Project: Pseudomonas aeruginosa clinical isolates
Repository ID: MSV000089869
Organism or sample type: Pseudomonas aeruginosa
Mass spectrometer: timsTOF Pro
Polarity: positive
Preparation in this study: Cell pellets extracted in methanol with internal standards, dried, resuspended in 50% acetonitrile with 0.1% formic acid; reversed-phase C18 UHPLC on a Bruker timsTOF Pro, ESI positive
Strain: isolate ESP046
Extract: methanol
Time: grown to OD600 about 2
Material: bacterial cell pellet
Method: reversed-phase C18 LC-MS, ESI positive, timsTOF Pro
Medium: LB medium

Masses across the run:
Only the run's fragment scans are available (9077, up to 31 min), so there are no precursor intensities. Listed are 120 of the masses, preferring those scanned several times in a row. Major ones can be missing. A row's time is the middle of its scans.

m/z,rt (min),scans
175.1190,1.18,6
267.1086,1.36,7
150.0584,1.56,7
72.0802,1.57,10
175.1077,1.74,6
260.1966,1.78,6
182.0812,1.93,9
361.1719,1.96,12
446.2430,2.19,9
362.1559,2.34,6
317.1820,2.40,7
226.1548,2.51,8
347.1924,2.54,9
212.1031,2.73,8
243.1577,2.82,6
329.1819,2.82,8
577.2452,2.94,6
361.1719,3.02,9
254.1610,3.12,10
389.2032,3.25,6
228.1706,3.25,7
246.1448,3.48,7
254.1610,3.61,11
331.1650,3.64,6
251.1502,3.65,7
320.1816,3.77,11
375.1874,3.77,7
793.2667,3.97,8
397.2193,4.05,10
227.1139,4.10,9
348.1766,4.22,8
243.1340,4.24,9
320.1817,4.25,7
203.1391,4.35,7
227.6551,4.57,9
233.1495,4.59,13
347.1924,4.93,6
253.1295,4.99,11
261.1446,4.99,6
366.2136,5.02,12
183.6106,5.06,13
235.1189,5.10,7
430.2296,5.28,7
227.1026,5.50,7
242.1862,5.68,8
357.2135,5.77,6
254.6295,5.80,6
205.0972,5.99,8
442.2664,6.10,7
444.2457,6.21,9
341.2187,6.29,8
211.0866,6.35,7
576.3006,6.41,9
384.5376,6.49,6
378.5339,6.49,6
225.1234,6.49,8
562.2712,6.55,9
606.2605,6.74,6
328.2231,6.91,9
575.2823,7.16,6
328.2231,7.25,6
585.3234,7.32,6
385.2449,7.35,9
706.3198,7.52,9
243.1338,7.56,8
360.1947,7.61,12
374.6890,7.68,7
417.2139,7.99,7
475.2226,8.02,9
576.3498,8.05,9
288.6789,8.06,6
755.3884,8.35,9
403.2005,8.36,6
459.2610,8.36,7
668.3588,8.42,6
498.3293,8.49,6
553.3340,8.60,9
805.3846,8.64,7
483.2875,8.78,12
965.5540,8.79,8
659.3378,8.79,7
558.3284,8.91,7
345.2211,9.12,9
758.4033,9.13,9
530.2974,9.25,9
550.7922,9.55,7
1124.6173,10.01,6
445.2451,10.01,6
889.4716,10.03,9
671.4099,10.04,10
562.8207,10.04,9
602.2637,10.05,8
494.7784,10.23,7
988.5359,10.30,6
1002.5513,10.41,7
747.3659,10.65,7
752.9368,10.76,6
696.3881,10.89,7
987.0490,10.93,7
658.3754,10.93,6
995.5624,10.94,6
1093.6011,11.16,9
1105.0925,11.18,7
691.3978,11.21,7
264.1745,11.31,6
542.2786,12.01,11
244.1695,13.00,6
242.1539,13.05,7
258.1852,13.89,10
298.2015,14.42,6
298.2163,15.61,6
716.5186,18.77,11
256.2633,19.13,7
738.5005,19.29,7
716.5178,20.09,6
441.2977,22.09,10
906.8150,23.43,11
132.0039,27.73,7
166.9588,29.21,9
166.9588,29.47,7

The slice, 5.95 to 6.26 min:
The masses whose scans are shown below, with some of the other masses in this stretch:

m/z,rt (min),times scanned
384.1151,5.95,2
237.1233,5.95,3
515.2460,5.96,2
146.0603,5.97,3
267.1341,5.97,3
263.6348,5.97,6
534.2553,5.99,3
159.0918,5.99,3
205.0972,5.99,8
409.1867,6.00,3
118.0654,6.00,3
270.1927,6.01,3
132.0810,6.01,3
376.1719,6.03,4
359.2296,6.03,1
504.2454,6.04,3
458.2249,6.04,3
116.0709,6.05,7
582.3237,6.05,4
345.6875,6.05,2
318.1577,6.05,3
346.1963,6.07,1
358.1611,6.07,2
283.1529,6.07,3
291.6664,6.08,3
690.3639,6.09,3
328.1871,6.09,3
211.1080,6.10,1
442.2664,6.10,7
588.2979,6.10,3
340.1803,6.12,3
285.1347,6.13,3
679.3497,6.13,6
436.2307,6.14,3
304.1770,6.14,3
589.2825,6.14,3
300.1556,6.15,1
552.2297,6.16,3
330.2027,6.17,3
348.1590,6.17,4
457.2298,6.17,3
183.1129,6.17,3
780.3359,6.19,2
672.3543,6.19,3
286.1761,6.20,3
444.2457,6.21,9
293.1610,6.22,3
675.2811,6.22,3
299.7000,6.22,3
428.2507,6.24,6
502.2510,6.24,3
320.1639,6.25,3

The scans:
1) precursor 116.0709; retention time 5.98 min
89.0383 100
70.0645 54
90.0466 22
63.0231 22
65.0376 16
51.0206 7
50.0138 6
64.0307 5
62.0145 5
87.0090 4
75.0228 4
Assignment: Ion formula C5H10NO2+; adduct and structure open. Possibly formed in the source.

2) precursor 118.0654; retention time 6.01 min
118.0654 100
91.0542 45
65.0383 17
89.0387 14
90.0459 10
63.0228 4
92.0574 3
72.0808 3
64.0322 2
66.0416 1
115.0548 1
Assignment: Ion formula C8H8N+; adduct and structure open. Possibly formed in the source. Estimated probability 1.00.
Annotated peaks:
  118.0654 C8H8N+ (precursor)
  91.0542 C7H7+ loss of HCN
  90.0459 C7H6+•
  89.0387 C7H5+ loss of CH3N
  65.0383 C5H5+ loss of C3H3N
  63.0228 C5H3+ loss of C3H5N

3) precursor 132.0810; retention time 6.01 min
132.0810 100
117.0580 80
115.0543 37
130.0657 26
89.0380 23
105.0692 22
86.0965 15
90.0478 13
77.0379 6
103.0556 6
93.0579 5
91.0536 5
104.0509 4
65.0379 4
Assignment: Ion formula C9H10N+; adduct and structure open. Possibly formed in the source. Estimated probability 1.00.
Annotated peaks:
  132.0810 C9H10N+ (precursor)
  117.0580 C8H7N+•
  115.0543 C9H7+ loss of NH3
  105.0692 C8H9+ loss of HCN
  89.0380 C7H5+ loss of C2H5N
  77.0379 C6H5+ loss of C3H5N
  65.0379 C5H5+ loss of C4H5N

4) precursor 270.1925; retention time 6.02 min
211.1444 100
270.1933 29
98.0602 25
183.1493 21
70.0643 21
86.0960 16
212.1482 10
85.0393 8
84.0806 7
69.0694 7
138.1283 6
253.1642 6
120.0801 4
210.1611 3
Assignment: Ion C12H24N5O2+, likely [M+H]+ of C12H23N5O2; structure open. Estimated probability 0.97. Likely class: Carboxylic acids and derivatives.
Structure candidates for C12H23N5O2 [M+H]+, most likely first:
  cyclo(L-Leu-Arg), CC(C)CC1NC(=O)C(CCCNC(=N)N)NC1=O (0.44)
  CCC(C)C1NC(=O)C(CCCNC(=N)N)NC1=O (in silico) (0.07)
  something else (0.49)
Annotated peaks:
  270.1933 C12H24N5O2+ (precursor)
  211.1444 C11H19N2O2+ loss of CH5N3
  183.1493 C10H19N2O+ loss of C2H5N3O
  138.1283 C9H16N+
  98.0602 C5H8NO+
  86.0960 C5H12N+
  85.0393 C3H5N2O+
  84.0806 C5H10N+
  70.0643 C4H8N+
  69.0694 C5H9+

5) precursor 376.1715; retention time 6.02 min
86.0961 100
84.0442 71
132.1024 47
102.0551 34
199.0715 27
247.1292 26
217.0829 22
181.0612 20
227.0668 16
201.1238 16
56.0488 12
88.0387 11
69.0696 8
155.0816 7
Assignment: Tentatively Glu-Asp-Ile, CCC(C)C(NC(=O)C(CC(=O)O)NC(=O)C(N)CCC(=O)O)C(=O)O or a related isomer (C15H25N3O8, [M+H]+). Estimated probability 0.52. Likely class: Polypeptides.
Structure candidates for C15H25N3O8 [M+H]+, most likely first:
  Glu-Asp-Ile, CCC(C)C(NC(=O)C(CC(=O)O)NC(=O)C(N)CCC(=O)O)C(=O)O (0.28)
  Glu-Asp-Leu, CC(C)CC(NC(=O)C(CC(=O)O)NC(=O)C(N)CCC(=O)O)C(=O)O (0.05)
  something else (0.67)
Annotated peaks:
  247.1292 C10H19N2O5+
  227.0668 C9H11N2O5+
  217.0829 C8H13N2O5+
  201.1238 C9H17N2O3+
  199.0715 C8H11N2O4+
  181.0612 C8H9N2O3+
  155.0816 C7H11N2O2+
  132.1024 C6H14NO2+
  102.0551 C4H8NO2+
  88.0387 C3H6NO2+
  86.0961 C5H12N+
  84.0442 C4H6NO+
  69.0696 C5H9+
  56.0488 C3H6N+

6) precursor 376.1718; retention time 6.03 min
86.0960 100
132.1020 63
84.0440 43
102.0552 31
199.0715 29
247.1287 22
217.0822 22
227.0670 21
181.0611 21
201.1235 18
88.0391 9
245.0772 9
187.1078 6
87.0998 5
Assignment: Tentatively Glu-Asp-Ile, CCC(C)C(NC(=O)C(CC(=O)O)NC(=O)C(N)CCC(=O)O)C(=O)O or a related isomer (C15H25N3O8, [M+H]+). Estimated probability 0.52. Likely class: Polypeptides.
Structure candidates for C15H25N3O8 [M+H]+, most likely first:
  Glu-Asp-Ile, CCC(C)C(NC(=O)C(CC(=O)O)NC(=O)C(N)CCC(=O)O)C(=O)O (0.28)
  Glu-Asp-Leu, CC(C)CC(NC(=O)C(CC(=O)O)NC(=O)C(N)CCC(=O)O)C(=O)O (0.05)
  something else (0.67)
Annotated peaks:
  247.1287 C10H19N2O5+
  245.0772 C9H13N2O6+
  227.0670 C9H11N2O5+
  217.0822 C8H13N2O5+
  201.1235 C9H17N2O3+
  199.0715 C8H11N2O4+
  187.1078 C8H15N2O3+
  181.0611 C8H9N2O3+
  132.1020 C6H14NO2+
  102.0552 C4H8NO2+
  88.0391 C3H6NO2+
  86.0960 C5H12N+
  84.0440 C4H6NO+

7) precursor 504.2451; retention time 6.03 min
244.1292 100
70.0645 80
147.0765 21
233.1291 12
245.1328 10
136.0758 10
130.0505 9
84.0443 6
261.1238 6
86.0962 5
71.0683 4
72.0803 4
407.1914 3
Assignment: Ion C24H34N5O7+, likely [M+H]+ of C24H33N5O7; structure open. Estimated probability 0.99. Likely class: Polypeptides.
Structure candidates for C24H33N5O7 [M+H]+, most likely first:
  NC(=O)CCC(NC(=O)C1CCCN1C(=O)C(Cc1ccc(O)cc1)NC(=O)C1CCCN1)C(=O)O (in silico) (0.23)
  something else (0.77)
Annotated peaks:
  261.1238 C14H17N2O3+
  244.1292 C10H18N3O4+
  233.1291 C13H17N2O2+
  147.0765 C5H11N2O3+
  136.0758 C8H10NO+
  130.0505 C5H8NO3+
  86.0962 C5H12N+
  84.0443 C4H6NO+
  70.0645 C4H8N+

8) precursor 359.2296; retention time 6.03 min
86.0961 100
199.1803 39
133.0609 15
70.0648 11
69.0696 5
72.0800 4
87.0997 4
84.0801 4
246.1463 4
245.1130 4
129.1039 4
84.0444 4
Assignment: Tentatively Ile-Leu-Asn, CCC(C)C(N)C(=O)NC(CC(C)C)C(=O)NC(CC(N)=O)C(=O)O or a related isomer (C16H30N4O5, [M+H]+). Estimated probability 0.51.
Structure candidates for C16H30N4O5 [M+H]+, most likely first:
  Ile-Leu-Asn, CCC(C)C(N)C(=O)NC(CC(C)C)C(=O)NC(CC(N)=O)C(=O)O (0.11)
  Leu-Leu-Asn, CC(C)CC(N)C(=O)NC(CC(C)C)C(=O)NC(CC(N)=O)C(=O)O (0.06)
  Leu-Ile-Asn, CCC(C)C(NC(=O)C(N)CC(C)C)C(=O)NC(CC(N)=O)C(=O)O (0.05)
  Ile-Ile-Asn, CCC(C)C(N)C(=O)NC(C(=O)NC(CC(N)=O)C(=O)O)C(C)CC (0.05)
  something else (0.73)
Annotated peaks:
  199.1803 C11H23N2O+
  133.0609 C4H9N2O3+
  86.0961 C5H12N+
  72.0800 C4H10N+
  70.0648 C4H8N+
  69.0696 C5H9+

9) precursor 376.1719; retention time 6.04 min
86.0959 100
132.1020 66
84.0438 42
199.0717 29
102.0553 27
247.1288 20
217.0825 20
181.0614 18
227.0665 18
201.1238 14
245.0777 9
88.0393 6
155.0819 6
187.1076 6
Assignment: Tentatively Glu-Asp-Ile, CCC(C)C(NC(=O)C(CC(=O)O)NC(=O)C(N)CCC(=O)O)C(=O)O or a related isomer (C15H25N3O8, [M+H]+). Estimated probability 0.52. Likely class: Polypeptides.
Structure candidates for C15H25N3O8 [M+H]+, most likely first:
  Glu-Asp-Ile, CCC(C)C(NC(=O)C(CC(=O)O)NC(=O)C(N)CCC(=O)O)C(=O)O (0.28)
  Glu-Asp-Leu, CC(C)CC(NC(=O)C(CC(=O)O)NC(=O)C(N)CCC(=O)O)C(=O)O (0.05)
  something else (0.67)
Annotated peaks:
  247.1288 C10H19N2O5+
  245.0777 C9H13N2O6+
  227.0665 C9H11N2O5+
  217.0825 C8H13N2O5+
  201.1238 C9H17N2O3+
  199.0717 C8H11N2O4+
  187.1076 C8H15N2O3+
  181.0614 C8H9N2O3+
  155.0819 C7H11N2O2+
  132.1020 C6H14NO2+
  102.0553 C4H8NO2+
  88.0393 C3H6NO2+
  86.0959 C5H12N+
  84.0438 C4H6NO+

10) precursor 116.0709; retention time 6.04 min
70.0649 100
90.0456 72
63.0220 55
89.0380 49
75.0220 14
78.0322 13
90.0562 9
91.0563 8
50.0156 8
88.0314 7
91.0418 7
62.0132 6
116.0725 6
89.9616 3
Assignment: Ion C5H10NO2+, likely [M+H]+ of C5H9NO2; structure open. Estimated probability 0.90. Likely class: Carboxylic acids and derivatives. This scan alone may not settle the call.
Structure candidates for C5H9NO2 [M+H]+, most likely first:
  Proline, O=C(O)C1CCCN1 (0.47)
  2-amino-3-methylbut-3-enoic acid, C=C(C)C(N)C(=O)O (0.05)
  Allylglycine, C=CCC(N)C(=O)O (0.03)
  something else (0.45)
Annotated peaks:
  70.0649 C4H8N+ loss of CH2O2
  63.0220 C5H3+ loss of 2 H2O + NH3

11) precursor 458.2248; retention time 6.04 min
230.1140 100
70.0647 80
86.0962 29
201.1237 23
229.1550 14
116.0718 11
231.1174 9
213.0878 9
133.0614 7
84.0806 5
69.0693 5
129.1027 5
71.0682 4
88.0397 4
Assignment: Ion formula C19H32N5O8+; adduct and structure open. Estimated probability 1.00. Likely class: Polypeptides.
Annotated peaks:
  230.1140 C9H16N3O4+
  229.1550 C11H21N2O3+
  213.0878 C9H13N2O4+
  201.1237 C9H17N2O3+
  133.0614 C4H9N2O3+
  129.1027 C6H13N2O+
  86.0962 C5H12N+
  84.0806 C5H10N+
  70.0647 C4H8N+
  69.0693 C5H9+

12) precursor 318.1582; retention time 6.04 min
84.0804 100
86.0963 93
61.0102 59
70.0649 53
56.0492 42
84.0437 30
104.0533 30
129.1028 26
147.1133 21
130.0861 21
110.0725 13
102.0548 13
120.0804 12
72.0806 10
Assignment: Fragments with one fitting formula: 147.1133 C6H15N2O2+, 130.0861 C6H12NO2+, 129.1028 C6H13N2O+, 120.0804 C8H10N+, 102.0548 C4H8NO2+, 86.0963 C5H12N+, 84.0804 C5H10N+, 72.0806 C4H10N+, 70.0649 C4H8N+, 56.0492 C3H6N+. No formula scored well. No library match.

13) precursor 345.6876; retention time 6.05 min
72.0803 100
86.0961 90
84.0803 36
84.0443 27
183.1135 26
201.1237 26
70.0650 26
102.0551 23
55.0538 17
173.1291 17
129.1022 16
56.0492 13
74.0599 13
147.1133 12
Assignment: Fragments with one fitting formula: 129.1022 C6H13N2O+, 102.0551 C4H8NO2+, 86.0961 C5H12N+, 84.0803 C5H10N+, 84.0443 C4H6NO+, 74.0599 C3H8NO+, 72.0803 C4H10N+, 70.0650 C4H8N+, 56.0492 C3H6N+, 55.0538 C4H7+. No formula scored well. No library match.

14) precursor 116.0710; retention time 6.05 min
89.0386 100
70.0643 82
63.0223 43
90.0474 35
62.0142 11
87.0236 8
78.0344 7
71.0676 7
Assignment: Ion C5H10NO2+, likely [M+H]+ of C5H9NO2; structure open. This scan alone may not settle the call. Estimated probability 0.90.
Structure candidates for C5H9NO2 [M+H]+, most likely first:
  Proline, O=C(O)C1CCCN1 (0.47)
  2-amino-3-methylbut-3-enoic acid, C=C(C)C(N)C(=O)O (0.05)
  Allylglycine, C=CCC(N)C(=O)O (0.03)
  something else (0.45)
Annotated peaks:
  70.0643 C4H8N+ loss of CH2O2
  63.0223 C5H3+ loss of 2 H2O + NH3

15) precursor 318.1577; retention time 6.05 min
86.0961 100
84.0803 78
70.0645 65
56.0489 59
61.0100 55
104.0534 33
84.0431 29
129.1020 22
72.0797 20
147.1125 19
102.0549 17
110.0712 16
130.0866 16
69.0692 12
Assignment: Fragments with one fitting formula: 147.1125 C6H15N2O2+, 130.0866 C6H12NO2+, 110.0712 C5H8N3+, 102.0549 C4H8NO2+, 86.0961 C5H12N+, 84.0803 C5H10N+, 70.0645 C4H8N+, 56.0489 C3H6N+. No formula scored well. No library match.

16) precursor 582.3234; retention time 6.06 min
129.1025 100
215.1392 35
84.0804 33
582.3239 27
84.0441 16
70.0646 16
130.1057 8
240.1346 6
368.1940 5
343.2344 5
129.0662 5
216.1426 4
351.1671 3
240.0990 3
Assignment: Ion C26H44N7O8+, likely [M+H]+ of C26H43N7O8; structure open. Estimated probability 0.92. Likely class: Polypeptides.
Structure candidates for C26H43N7O8 [M+H]+, most likely first:
  CC(C)C(NC(=O)C1CCCN1C(=O)C(CCCCN)NC(=O)C(CCC(N)=O)NC(=O)C1CCC(=O)N1)C(=O)O (in silico) (0.21)
  something else (0.79)
Annotated peaks:
  582.3239 C26H44N7O8+ (precursor)
  368.1940 C16H26N5O5+
  343.2344 C16H31N4O4+
  240.1346 C11H18N3O3+
  215.1392 C10H19N2O3+
  129.1025 C6H13N2O+
  129.0662 C5H9N2O2+
  84.0804 C5H10N+
  84.0441 C4H6NO+
  70.0646 C4H8N+

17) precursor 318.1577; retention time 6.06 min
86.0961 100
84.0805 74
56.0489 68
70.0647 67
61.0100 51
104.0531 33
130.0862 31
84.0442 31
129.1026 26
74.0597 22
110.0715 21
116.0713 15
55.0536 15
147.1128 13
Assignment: Fragments with one fitting formula: 147.1128 C6H15N2O2+, 130.0862 C6H12NO2+, 129.1026 C6H13N2O+, 116.0713 C5H10NO2+, 110.0715 C5H8N3+, 86.0961 C5H12N+, 84.0805 C5H10N+, 84.0442 C4H6NO+, 74.0597 C3H8NO+, 70.0647 C4H8N+, 56.0489 C3H6N+, 55.0536 C4H7+. No formula scored well. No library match.

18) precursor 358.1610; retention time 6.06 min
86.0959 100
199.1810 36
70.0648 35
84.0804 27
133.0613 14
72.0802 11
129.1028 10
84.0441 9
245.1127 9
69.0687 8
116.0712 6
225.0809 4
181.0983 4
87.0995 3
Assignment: Tentative composition C15H24N3O7+. Another ion of the same compound would help confirm this. Estimated probability 0.89.
Annotated peaks:
  245.1127 C10H17N2O5+
  133.0613 C4H9N2O3+
  129.1028 C6H13N2O+
  116.0712 C5H10NO2+
  86.0959 C5H12N+
  84.0804 C5H10N+
  84.0441 C4H6NO+
  72.0802 C4H10N+
  70.0648 C4H8N+

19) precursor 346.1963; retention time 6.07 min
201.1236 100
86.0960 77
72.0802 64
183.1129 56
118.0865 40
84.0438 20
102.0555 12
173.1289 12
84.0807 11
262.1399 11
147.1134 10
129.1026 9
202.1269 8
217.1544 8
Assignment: Tentatively Glu-Val-Val, CC(C)C(NC(=O)C(NC(=O)C(N)CCC(=O)O)C(C)C)C(=O)O or a related isomer (C15H27N3O6, [M+H]+). Estimated probability 0.58. Likely class: Polypeptides.
Annotated peaks:
  262.1399 C10H20N3O5+ loss of C5H8O
  217.1544 C10H21N2O3+
  201.1236 C9H17N2O3+
  183.1129 C9H15N2O2+
  173.1289 C8H17N2O2+
  147.1134 C6H15N2O2+
  129.1026 C6H13N2O+
  118.0865 C5H12NO2+
  102.0555 C4H8NO2+
  86.0960 C5H12N+
  84.0807 C5H10N+
  84.0438 C4H6NO+
  72.0802 C4H10N+

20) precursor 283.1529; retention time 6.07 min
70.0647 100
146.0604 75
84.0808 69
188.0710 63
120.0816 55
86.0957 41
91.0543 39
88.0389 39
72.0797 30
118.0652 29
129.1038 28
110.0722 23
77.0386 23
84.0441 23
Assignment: Fragments with one fitting formula: 118.0652 C8H8N+, 91.0543 C7H7+, 88.0389 C3H6NO2+, 84.0808 C5H10N+, 84.0441 C4H6NO+, 77.0386 C6H5+, 70.0647 C4H8N+. No formula scored well. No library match.

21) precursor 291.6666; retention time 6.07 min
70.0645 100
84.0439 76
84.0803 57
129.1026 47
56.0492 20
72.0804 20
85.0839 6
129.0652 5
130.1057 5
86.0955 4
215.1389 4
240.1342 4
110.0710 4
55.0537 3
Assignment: Fragments with one fitting formula: 84.0803 C5H10N+, 84.0439 C4H6NO+, 72.0804 C4H10N+, 56.0492 C3H6N+. No formula scored well. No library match.

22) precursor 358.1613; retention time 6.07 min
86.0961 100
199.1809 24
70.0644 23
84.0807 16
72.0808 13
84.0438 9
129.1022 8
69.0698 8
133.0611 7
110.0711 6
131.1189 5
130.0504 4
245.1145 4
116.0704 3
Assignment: Tentative composition C15H24N3O7+. Another ion of the same compound would help confirm this. Estimated probability 0.85.
Annotated peaks:
  133.0611 C4H9N2O3+
  131.1189 C6H15N2O+
  130.0504 C5H8NO3+
  129.1022 C6H13N2O+
  110.0711 C5H8N3+
  86.0961 C5H12N+
  84.0807 C5H10N+
  84.0438 C4H6NO+
  72.0808 C4H10N+
  70.0644 C4H8N+
  69.0698 C5H9+

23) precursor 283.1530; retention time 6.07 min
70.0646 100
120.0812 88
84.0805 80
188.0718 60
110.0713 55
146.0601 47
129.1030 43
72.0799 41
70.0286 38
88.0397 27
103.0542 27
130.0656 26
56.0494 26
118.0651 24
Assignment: Fragments with one fitting formula: 130.0656 C9H8N+, 129.1030 C6H13N2O+, 120.0812 C8H10N+, 118.0651 C8H8N+, 110.0713 C5H8N3+, 103.0542 C8H7+, 88.0397 C3H6NO2+, 84.0805 C5H10N+, 70.0646 C4H8N+, 70.0286 C3H4NO+, 56.0494 C3H6N+. No formula scored well. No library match.

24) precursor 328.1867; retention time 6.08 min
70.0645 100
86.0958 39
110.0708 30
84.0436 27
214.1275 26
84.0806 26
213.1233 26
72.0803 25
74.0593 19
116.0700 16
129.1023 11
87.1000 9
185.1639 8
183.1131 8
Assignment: Ion C15H26N3O5+, likely [M+H]+ of C15H25N3O5; structure open. Estimated probability 0.80.
Annotated peaks:
  213.1233 C10H17N2O3+
  183.1131 C9H15N2O2+
  129.1023 C6H13N2O+
  116.0700 C5H10NO2+
  110.0708 C5H8N3+
  86.0958 C5H12N+
  84.0806 C5H10N+
  84.0436 C4H6NO+
  74.0593 C3H8NO+
  72.0803 C4H10N+
  70.0645 C4H8N+

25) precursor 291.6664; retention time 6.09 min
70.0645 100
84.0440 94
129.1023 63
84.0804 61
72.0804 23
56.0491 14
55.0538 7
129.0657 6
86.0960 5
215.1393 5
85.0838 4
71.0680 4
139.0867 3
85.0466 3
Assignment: Fragments with one fitting formula: 84.0804 C5H10N+, 84.0440 C4H6NO+, 72.0804 C4H10N+, 70.0645 C4H8N+, 56.0491 C3H6N+, 55.0538 C4H7+. No formula scored well. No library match.

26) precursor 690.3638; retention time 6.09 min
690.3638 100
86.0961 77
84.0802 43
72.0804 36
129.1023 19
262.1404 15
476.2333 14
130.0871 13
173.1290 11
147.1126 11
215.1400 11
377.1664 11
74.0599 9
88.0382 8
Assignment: Ion C29H52N7O12+, likely [M+H]+ of C29H51N7O12; structure open. Estimated probability 0.94.
Annotated peaks:
  690.3638 C29H52N7O12+ (precursor)
  215.1400 C10H19N2O3+
  173.1290 C8H17N2O2+
  147.1126 C6H15N2O2+
  130.0871 C6H12NO2+
  129.1023 C6H13N2O+
  86.0961 C5H12N+
  84.0802 C5H10N+
  74.0599 C3H8NO+
  72.0804 C4H10N+

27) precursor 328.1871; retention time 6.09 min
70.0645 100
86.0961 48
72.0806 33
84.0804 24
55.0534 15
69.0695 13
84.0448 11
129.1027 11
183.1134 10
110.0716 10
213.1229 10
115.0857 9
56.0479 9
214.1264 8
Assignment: Ion C15H26N3O5+, likely [M+H]+ of C15H25N3O5; structure open. Estimated probability 0.81.
Annotated peaks:
  213.1229 C10H17N2O3+
  183.1134 C9H15N2O2+
  129.1027 C6H13N2O+
  110.0716 C5H8N3+
  86.0961 C5H12N+
  84.0804 C5H10N+
  84.0448 C4H6NO+
  72.0806 C4H10N+
  70.0645 C4H8N+
  69.0695 C5H9+
  55.0534 C4H7+

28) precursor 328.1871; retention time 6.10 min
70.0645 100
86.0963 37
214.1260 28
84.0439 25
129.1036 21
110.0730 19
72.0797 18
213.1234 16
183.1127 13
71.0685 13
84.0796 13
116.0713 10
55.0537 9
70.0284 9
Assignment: Ion C15H26N3O5+, likely [M+H]+ of C15H25N3O5; structure open. Estimated probability 0.80.
Annotated peaks:
  213.1234 C10H17N2O3+
  183.1127 C9H15N2O2+
  116.0713 C5H10NO2+
  86.0963 C5H12N+
  84.0439 C4H6NO+
  70.0645 C4H8N+
  70.0284 C3H4NO+
  55.0537 C4H7+

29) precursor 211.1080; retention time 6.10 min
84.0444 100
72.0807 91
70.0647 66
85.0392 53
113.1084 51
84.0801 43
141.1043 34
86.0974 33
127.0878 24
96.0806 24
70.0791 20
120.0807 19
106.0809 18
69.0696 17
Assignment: Ion formula C10H15N2O3+; adduct and structure open. Estimated probability 0.96.
Structure candidates for C10H16N2O4 [M+H-H2O]+, most likely first:
  Pyroglutamylvaline, CC(C)C(NC(=O)C1CCC(=O)N1)C(=O)O (0.22)
  something else (0.78)
Annotated peaks:
  120.0807 C8H10N+ loss of C2H5NO3
  113.1084 C6H13N2+ loss of C4H2O3
  96.0806 C6H10N+
  86.0974 C5H12N+
  85.0392 C3H5N2O+
  84.0801 C5H10N+
  84.0444 C4H6NO+
  72.0807 C4H10N+
  70.0647 C4H8N+
  69.0696 C5H9+

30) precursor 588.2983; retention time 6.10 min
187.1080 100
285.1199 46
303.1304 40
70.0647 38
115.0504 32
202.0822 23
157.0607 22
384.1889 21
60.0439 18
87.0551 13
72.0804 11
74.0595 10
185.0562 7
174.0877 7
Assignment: Tentative composition C24H42N7O10+. Estimated probability 0.59.
Annotated peaks:
  384.1889 C16H26N5O6+
  303.1304 C11H19N4O6+
  285.1199 C11H17N4O5+
  202.0822 C7H12N3O4+
  187.1080 C8H15N2O3+
  174.0877 C6H12N3O3+
  157.0607 C6H9N2O3+
  115.0504 C4H7N2O2+
  87.0551 C3H7N2O+
  74.0595 C3H8NO+
  72.0804 C4H10N+
  70.0647 C4H8N+
  60.0439 C2H6NO+

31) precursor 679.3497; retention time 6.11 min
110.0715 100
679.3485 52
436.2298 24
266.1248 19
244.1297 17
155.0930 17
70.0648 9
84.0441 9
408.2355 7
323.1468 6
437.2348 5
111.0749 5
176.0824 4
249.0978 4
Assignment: Fragments with one fitting formula: 155.0930 C6H11N4O+, 110.0715 C5H8N3+, 84.0441 C4H6NO+, 70.0648 C4H8N+. Ranked ion formulas (unconfirmed): C32H51N6O8S+, score 0.18. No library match.

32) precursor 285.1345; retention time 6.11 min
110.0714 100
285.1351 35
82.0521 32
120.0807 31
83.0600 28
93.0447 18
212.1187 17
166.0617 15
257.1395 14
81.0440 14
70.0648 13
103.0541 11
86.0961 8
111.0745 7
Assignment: Tentatively CYCLO(-HIS-PHE), O=C1NC(Cc2cnc[nH]2)C(=O)NC1Cc1ccccc1 or a related isomer (C15H16N4O2, [M+H]+). Estimated probability 0.65. Likely class: Carboxylic acids and derivatives.
Annotated peaks:
  285.1351 C15H17N4O2+ (precursor)
  257.1395 C14H17N4O+ loss of CO
  212.1187 C13H14N3+ loss of C2H3NO2
  166.0617 C7H8N3O2+
  120.0807 C8H10N+
  110.0714 C5H8N3+
  103.0541 C8H7+
  93.0447 C5H5N2+
  86.0961 C5H12N+
  83.0600 C4H7N2+
  81.0440 C4H5N2+
  70.0648 C4H8N+

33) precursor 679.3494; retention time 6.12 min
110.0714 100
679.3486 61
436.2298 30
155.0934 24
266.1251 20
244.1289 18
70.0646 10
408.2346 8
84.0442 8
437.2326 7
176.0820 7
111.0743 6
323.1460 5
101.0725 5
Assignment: Fragments with one fitting formula: 110.0714 C5H8N3+, 84.0442 C4H6NO+, 70.0646 C4H8N+. No formula scored well. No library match.

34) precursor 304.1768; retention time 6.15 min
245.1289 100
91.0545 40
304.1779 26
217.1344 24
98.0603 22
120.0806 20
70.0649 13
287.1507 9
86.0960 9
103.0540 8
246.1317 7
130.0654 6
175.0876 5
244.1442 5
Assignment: [M+H]+ of C15H21N5O2; probably N=C(N)NCCCC1NC(=O)C(Cc2ccccc2)NC1=O or a near isomer. Estimated probability 0.73. Likely class: Carboxylic acids and derivatives.
Annotated peaks:
  304.1779 C15H22N5O2+ (precursor)
  287.1507 C15H19N4O2+ loss of NH3
  245.1289 C14H17N2O2+ loss of CH5N3
  244.1442 C14H18N3O+ loss of CH4N2O
  217.1344 C13H17N2O+ loss of C2H5N3O
  175.0876 C10H11N2O+
  130.0654 C9H8N+
  120.0806 C8H10N+
  103.0540 C8H7+
  98.0603 C5H8NO+
  91.0545 C7H7+
  86.0960 C5H12N+
  70.0649 C4H8N+

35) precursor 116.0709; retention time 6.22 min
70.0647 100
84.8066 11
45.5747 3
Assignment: Likely Proline, O=C(O)C1CCCN1 (C5H9NO2, [M+H]+). Estimated probability 0.87. Likely class: Carboxylic acids and derivatives. This scan alone may not settle the call.
Structure candidates for C5H9NO2 [M+H]+, most likely first:
  Proline, O=C(O)C1CCCN1 (0.87)
  something else (0.13)
Annotated peaks:
  70.0647 C4H8N+ pyrrolinium (proline/pyrrolidine immonium)

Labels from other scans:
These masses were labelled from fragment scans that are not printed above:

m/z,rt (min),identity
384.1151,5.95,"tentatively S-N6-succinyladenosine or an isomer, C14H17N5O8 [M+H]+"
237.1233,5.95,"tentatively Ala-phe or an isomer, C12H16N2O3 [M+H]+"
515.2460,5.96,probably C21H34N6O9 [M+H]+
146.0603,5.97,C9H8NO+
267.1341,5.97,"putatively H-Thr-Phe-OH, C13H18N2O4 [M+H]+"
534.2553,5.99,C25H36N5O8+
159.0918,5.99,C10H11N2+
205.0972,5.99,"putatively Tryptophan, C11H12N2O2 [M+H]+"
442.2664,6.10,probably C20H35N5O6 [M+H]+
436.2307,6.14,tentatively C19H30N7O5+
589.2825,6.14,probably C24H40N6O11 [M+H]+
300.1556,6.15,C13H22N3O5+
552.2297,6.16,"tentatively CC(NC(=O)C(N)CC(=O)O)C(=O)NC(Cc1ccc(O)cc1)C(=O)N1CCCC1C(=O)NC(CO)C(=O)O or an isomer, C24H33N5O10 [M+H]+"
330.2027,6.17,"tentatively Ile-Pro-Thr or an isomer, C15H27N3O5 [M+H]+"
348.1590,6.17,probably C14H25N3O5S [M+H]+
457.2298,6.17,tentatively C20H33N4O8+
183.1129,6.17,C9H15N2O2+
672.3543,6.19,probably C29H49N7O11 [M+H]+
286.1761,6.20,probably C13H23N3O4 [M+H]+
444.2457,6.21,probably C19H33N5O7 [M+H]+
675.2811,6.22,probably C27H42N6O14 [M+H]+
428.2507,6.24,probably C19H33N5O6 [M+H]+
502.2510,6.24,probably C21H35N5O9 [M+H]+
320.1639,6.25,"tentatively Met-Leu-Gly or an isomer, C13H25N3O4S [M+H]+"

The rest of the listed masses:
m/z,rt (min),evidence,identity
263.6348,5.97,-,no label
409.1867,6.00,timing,probably [2M+H]+ of the molecule that gives 205.0972 (putatively Tryptophan)
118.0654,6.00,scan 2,C8H8N+
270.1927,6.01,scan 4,probably C12H23N5O2 [M+H]+
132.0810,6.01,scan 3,C9H10N+
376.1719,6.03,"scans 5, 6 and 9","tentatively Glu-Asp-Ile or an isomer, C15H25N3O8 [M+H]+"
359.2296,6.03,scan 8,"tentatively Ile-Leu-Asn or an isomer, C16H30N4O5 [M+H]+"
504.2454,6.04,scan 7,probably C24H33N5O7 [M+H]+
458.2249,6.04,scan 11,C19H32N5O8+
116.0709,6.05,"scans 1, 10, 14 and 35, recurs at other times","likely Proline, C5H9NO2 [M+H]+ (perhaps background, or a peak's tail)"
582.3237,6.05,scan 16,probably C26H43N7O8 [M+H]+
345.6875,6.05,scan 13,no label
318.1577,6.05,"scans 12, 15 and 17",no label
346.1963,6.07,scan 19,"tentatively Glu-Val-Val or an isomer, C15H27N3O6 [M+H]+"
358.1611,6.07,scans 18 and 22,tentatively C15H24N3O7+
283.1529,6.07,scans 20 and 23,no label
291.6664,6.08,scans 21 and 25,no label
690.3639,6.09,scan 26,probably C29H51N7O12 [M+H]+
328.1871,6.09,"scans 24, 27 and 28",probably C15H25N3O5 [M+H]+
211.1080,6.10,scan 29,C10H15N2O3+
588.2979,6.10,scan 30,tentatively C24H42N7O10+
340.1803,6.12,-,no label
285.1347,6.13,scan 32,"tentatively CYCLO(-HIS-PHE) or an isomer, C15H16N4O2 [M+H]+"
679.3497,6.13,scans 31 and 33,no label
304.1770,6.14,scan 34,"likely N=C(N)NCCCC1NC(=O)C(Cc2ccccc2)NC1=O or an isomer, C15H21N5O2 [M+H]+"
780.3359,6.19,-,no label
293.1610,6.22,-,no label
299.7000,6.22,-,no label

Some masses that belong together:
- At 5.99 min, 2 masses probably come from one molecule, putatively Tryptophan (C11H12N2O2): 205.0972 [M+H]+ and 409.1867 [2M+H]+.